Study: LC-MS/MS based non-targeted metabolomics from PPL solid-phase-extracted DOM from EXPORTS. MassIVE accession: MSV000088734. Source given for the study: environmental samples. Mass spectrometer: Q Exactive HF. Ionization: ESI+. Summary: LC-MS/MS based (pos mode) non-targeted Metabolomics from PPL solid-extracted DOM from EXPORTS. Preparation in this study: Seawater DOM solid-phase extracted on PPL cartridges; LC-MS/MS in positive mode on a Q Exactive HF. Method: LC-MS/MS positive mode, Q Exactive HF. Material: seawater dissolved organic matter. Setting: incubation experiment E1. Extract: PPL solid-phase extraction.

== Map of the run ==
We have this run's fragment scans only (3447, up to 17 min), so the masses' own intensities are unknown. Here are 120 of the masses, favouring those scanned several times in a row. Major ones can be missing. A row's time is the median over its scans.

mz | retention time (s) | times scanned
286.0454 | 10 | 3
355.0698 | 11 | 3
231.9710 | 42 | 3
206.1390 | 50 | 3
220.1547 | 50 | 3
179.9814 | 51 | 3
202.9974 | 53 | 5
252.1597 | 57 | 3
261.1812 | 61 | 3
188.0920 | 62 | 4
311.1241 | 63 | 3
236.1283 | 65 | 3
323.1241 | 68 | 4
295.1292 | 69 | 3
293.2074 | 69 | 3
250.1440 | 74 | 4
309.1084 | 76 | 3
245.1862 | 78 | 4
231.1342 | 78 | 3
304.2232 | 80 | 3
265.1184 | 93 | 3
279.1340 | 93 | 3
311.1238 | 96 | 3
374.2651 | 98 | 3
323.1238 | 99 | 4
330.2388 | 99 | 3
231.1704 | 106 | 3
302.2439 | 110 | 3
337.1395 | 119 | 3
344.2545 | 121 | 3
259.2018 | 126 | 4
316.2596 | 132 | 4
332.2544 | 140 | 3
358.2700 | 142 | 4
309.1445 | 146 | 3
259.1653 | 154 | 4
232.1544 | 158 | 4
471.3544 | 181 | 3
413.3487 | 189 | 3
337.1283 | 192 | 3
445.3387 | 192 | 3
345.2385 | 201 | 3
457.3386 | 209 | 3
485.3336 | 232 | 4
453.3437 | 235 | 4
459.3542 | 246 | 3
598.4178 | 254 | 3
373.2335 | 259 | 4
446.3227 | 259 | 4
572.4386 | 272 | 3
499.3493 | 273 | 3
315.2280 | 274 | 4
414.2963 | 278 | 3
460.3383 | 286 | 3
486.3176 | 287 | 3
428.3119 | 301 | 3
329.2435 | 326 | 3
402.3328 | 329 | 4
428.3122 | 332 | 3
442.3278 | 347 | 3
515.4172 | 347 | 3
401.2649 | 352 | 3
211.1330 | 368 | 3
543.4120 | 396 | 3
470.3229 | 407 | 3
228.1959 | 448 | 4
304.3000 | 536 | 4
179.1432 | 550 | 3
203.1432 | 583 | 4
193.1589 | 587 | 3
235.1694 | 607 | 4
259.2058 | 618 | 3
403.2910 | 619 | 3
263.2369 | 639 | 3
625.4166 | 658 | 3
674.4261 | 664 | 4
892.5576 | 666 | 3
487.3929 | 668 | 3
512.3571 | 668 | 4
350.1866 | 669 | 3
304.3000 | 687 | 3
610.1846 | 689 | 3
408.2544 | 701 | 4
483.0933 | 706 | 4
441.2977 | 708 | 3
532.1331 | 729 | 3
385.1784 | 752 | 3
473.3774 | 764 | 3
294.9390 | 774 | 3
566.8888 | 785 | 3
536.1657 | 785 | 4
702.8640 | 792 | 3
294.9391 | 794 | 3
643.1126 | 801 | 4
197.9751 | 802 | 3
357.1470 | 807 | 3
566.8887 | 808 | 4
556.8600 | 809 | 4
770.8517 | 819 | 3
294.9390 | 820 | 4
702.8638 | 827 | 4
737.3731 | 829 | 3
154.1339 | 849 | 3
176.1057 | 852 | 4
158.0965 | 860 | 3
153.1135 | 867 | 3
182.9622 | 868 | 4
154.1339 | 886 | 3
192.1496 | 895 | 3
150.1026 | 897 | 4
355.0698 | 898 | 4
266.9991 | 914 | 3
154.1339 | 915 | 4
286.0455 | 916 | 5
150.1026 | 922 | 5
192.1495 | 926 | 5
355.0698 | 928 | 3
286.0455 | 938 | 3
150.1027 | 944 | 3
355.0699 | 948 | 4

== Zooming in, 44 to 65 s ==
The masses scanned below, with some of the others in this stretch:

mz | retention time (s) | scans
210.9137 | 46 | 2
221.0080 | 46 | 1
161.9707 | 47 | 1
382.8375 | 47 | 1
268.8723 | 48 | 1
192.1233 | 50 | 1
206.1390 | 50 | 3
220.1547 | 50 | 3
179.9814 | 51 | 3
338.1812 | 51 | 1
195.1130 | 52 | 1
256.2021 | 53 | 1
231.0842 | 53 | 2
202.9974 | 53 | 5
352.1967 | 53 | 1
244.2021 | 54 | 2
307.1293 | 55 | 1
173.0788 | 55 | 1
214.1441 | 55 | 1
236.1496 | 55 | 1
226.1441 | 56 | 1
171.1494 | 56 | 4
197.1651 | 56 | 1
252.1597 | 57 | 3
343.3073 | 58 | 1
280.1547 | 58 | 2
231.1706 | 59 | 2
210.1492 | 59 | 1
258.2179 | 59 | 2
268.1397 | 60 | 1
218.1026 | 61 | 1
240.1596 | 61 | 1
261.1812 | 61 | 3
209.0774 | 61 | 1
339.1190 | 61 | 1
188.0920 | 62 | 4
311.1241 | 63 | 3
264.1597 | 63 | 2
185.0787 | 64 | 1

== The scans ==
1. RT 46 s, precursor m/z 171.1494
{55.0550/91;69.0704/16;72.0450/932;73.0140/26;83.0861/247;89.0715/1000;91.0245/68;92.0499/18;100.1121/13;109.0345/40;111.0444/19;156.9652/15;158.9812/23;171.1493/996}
Assigned product ions: 89.0715 C3H9N2O+, 83.0861 C6H11+, 72.0450 C3H6NO+. Ion C9H19N2O+, likely [M+H]+ of C9H18N2O; structure open.
Ranked candidates for C9H18N2O [M+H]+: 3-Cyclohexyl-1,1-dimethylurea, CN(C)C(=O)NC1CCCCC1 0.14; something else 0.86

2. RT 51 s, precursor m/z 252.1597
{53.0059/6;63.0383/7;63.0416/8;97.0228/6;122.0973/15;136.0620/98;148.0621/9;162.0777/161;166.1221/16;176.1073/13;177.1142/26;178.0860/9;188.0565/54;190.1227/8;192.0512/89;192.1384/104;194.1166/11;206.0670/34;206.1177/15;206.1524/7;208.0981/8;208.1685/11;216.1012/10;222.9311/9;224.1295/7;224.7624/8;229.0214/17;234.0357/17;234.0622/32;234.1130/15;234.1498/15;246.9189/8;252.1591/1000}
Neutral losses: C2H4O2 to 192.1384. The ion is C14H22NO3+. A better scan would help confirm this.

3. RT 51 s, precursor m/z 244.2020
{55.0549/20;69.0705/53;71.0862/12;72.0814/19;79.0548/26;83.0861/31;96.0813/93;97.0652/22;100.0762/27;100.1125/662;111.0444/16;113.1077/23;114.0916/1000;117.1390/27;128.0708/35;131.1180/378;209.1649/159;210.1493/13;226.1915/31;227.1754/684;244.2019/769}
Fragments: 227.1754 C12H23N2O2+, 209.1649 C12H21N2O+, 131.1180 C6H15N2O+, 114.0916 C6H12NO+, 100.1125 C6H14N+, 96.0813 C6H10N+. The ion is C12H26N3O2+.

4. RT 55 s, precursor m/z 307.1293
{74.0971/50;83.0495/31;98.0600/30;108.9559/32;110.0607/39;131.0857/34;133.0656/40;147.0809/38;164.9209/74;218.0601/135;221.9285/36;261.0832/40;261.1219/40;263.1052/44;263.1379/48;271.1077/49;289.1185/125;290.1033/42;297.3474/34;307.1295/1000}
Neutral losses: NH3 to 290.1033, H2O to 289.1185, 2 H2O to 271.1077. Tentative composition C15H19N2O5+.

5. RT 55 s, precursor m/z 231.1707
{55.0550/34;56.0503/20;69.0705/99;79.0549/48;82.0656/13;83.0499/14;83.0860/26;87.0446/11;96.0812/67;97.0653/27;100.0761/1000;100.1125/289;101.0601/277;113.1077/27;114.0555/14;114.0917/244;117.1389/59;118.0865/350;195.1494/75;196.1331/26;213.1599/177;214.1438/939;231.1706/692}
Neutral losses: NH3 to 214.1438, H2O to 213.1599. [M+H]+ of C11H22N2O3; a weak lead is 5-(6-aminohexanoylamino)pentanoic acid, NCCCCCC(=O)NCCCCC(=O)O or something close to it. Class: Fatty Acyls.
Ranked candidates for C11H22N2O3 [M+H]+: 5-(6-aminohexanoylamino)pentanoic acid, NCCCCCC(=O)NCCCCC(=O)O 0.38; something else 0.62

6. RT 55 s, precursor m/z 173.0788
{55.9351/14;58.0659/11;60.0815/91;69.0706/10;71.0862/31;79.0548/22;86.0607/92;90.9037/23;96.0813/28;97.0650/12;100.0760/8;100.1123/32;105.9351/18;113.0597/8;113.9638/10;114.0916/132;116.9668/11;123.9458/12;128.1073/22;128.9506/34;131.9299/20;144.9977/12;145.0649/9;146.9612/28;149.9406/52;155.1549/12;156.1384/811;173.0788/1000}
Reads as inorganic or metal-containing ion. A better scan would help confirm this.

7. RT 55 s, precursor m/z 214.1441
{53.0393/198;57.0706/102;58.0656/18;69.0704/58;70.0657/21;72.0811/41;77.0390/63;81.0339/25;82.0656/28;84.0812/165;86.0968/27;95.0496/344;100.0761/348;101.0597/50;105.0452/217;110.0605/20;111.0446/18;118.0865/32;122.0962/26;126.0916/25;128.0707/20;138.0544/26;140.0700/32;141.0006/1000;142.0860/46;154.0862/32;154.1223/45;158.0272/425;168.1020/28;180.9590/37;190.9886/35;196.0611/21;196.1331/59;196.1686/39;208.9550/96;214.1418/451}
Ion C11H20NO3+, likely [M+H]+ of C11H19NO3; structure open.

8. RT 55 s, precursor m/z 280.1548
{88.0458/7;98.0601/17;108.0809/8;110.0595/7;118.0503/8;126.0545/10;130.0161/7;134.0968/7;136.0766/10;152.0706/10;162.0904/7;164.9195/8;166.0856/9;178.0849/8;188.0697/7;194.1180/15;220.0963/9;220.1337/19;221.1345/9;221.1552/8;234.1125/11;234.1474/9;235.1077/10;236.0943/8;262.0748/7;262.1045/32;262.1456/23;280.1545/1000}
Neutral losses: H2O to 262.1456, C2H6O to 234.1125, C2H4O2 to 220.1337, C6H10O4 to 134.0968. Tentative composition C15H22NO4+.

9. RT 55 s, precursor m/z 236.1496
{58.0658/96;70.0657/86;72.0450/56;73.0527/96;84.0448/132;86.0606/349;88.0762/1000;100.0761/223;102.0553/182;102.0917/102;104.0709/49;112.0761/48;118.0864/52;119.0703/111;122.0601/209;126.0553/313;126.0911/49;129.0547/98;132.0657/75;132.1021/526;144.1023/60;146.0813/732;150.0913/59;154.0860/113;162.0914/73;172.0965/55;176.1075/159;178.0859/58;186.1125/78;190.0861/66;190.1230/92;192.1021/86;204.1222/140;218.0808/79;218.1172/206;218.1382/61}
Peaks explained: 146.0813 C6H12NO3+, 132.1021 C6H14NO2+, 126.0553 C6H8NO2+, 100.0761 C5H10NO+, 88.0762 C4H10NO+, 86.0606 C4H8NO+. Tentative composition C10H22NO5+.

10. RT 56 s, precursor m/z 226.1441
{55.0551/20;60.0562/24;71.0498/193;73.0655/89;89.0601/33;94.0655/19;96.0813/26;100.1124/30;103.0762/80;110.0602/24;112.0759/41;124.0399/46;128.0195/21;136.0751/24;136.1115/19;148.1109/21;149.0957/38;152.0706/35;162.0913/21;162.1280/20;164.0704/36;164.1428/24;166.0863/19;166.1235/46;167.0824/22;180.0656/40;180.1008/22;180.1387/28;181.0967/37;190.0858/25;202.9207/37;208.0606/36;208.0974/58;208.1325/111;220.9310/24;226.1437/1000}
Neutral losses: CH2O2 to 180.1387, C2H4O2 to 166.1235, CH2O2 + H2O to 162.1280. Fragments: 103.0762 C5H11O2+, 73.0655 C4H9O+, 71.0498 C4H7O+. Ion C12H20NO3+, likely [M+H]+ of C12H19NO3; structure open.

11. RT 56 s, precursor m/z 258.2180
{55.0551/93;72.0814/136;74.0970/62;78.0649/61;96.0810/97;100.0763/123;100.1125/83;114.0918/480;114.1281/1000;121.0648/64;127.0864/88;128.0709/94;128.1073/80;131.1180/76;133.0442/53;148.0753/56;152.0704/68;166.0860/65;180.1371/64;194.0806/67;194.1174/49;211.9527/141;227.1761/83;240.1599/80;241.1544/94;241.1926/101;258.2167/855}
Neutral losses: NH3 to 241.1926. Fragments with one fitting formula: 114.1281 C7H16N+, 114.0918 C6H12NO+, 100.0763 C5H10NO+, 96.0810 C6H10N+, 72.0814 C4H10N+. Formula candidates: C13H28N3O2+ 0.86. Top candidate: [M+H]+ of C13H27N3O2. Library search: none.

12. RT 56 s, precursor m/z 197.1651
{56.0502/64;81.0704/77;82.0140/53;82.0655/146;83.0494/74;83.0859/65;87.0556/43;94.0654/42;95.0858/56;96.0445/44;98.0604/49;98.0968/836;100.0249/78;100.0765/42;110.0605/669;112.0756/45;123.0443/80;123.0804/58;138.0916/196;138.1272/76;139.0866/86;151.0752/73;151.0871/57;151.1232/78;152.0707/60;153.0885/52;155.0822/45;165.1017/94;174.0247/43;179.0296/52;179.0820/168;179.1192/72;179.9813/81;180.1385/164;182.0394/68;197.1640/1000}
The ion is C11H21N2O+.

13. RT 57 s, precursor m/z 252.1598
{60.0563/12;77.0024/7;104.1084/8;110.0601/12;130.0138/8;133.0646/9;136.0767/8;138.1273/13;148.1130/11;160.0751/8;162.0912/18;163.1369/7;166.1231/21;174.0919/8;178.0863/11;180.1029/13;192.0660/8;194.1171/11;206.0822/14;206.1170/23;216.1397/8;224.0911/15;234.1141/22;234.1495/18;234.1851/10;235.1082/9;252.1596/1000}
Neutral losses: H2O to 234.1495, 2 H2O to 216.1397. Tentative composition C14H22NO3+.

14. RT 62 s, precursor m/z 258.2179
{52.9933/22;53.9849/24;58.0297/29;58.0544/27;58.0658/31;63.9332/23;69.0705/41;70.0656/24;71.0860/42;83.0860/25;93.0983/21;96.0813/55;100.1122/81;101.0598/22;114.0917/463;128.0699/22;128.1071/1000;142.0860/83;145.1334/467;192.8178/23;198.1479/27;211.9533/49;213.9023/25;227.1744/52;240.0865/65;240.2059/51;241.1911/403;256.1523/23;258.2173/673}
Neutral losses: NH3 to 241.1911. Assigned product ions: 145.1334 C7H17N2O+, 128.1071 C7H14NO+, 114.0917 C6H12NO+. [M+H]+ of C13H27N3O2; best candidate, uncertain: 6-amino-N-[6-(methylamino)-6-oxohexyl]hexanamide, CNC(=O)CCCCCNC(=O)CCCCCN.
Ranked candidates for C13H27N3O2 [M+H]+: 6-amino-N-[6-(methylamino)-6-oxohexyl]hexanamide, CNC(=O)CCCCCNC(=O)CCCCCN 0.56; something else 0.44

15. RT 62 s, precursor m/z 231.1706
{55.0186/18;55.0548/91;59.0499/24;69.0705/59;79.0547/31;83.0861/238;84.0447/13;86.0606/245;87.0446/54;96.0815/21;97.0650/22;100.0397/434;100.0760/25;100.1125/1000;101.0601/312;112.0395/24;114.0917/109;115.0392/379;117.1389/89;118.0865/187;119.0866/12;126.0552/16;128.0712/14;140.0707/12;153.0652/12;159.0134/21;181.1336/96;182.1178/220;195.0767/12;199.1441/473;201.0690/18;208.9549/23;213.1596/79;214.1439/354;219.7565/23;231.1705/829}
Neutral losses: NH3 to 214.1439, CH4O to 199.1441. [M+H]+ of C11H22N2O3; best candidate, uncertain: methyl 4-(6-aminohexylamino)-4-oxobutanoate, COC(=O)CCC(=O)NCCCCCCN. Class: Fatty Acyls.
Ranked candidates for C11H22N2O3 [M+H]+: methyl 4-(6-aminohexylamino)-4-oxobutanoate, COC(=O)CCC(=O)NCCCCCCN 0.56; 5-(6-aminohexylamino)-5-oxopentanoic acid, NCCCCCCNC(=O)CCCC(=O)O 0.06; something else 0.38

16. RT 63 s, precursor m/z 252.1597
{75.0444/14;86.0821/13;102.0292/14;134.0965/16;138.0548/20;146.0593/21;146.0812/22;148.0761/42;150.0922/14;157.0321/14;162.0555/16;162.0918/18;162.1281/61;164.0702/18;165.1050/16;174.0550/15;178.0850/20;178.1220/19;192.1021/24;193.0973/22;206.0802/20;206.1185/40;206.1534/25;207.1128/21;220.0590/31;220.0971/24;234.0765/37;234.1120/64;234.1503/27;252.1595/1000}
Neutral losses: H2O to 234.1503, C2H6O to 206.1185. Ion C14H22NO3+, likely [M+H]+ of C14H21NO3; structure open.

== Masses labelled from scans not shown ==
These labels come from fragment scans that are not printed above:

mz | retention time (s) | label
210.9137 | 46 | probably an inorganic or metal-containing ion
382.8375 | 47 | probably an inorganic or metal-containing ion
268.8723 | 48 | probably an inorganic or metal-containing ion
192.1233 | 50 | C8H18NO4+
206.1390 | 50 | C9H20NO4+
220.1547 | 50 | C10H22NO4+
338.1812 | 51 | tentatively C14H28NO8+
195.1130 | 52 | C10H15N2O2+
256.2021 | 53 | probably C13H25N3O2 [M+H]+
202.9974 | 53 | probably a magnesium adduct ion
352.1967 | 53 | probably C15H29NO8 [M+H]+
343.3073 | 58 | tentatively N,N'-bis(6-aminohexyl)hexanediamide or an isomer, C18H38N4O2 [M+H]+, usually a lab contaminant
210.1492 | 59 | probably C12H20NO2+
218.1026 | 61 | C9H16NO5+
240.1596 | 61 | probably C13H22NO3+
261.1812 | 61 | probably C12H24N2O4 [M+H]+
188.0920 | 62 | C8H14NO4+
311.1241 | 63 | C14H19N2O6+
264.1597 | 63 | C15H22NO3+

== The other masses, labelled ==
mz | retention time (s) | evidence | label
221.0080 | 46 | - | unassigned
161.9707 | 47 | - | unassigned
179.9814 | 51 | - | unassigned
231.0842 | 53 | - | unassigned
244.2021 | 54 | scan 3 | C12H26N3O2+
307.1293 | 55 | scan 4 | tentatively C15H19N2O5+
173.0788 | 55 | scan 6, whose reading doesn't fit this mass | unassigned
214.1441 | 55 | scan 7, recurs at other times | probably C11H19NO3 [M+H]+ (perhaps background, or a peak's tail)
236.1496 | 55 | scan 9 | tentatively C10H22NO5+
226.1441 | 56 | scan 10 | probably C12H19NO3 [M+H]+
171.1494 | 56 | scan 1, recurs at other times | probably C9H18N2O [M+H]+ (perhaps background, or a peak's tail)
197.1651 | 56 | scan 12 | C11H21N2O+
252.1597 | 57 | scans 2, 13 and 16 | probably C14H21NO3 [M+H]+
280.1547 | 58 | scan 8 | tentatively C15H22NO4+
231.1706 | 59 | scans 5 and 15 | tentatively 5-(6-aminohexanoylamino)pentanoic acid or an isomer, C11H22N2O3 [M+H]+, usually a lab contaminant
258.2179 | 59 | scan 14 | tentatively 6-amino-N-[6-(methylamino)-6-oxohexyl]hexanamide, C13H27N3O2 [M+H]+, usually a lab contaminant
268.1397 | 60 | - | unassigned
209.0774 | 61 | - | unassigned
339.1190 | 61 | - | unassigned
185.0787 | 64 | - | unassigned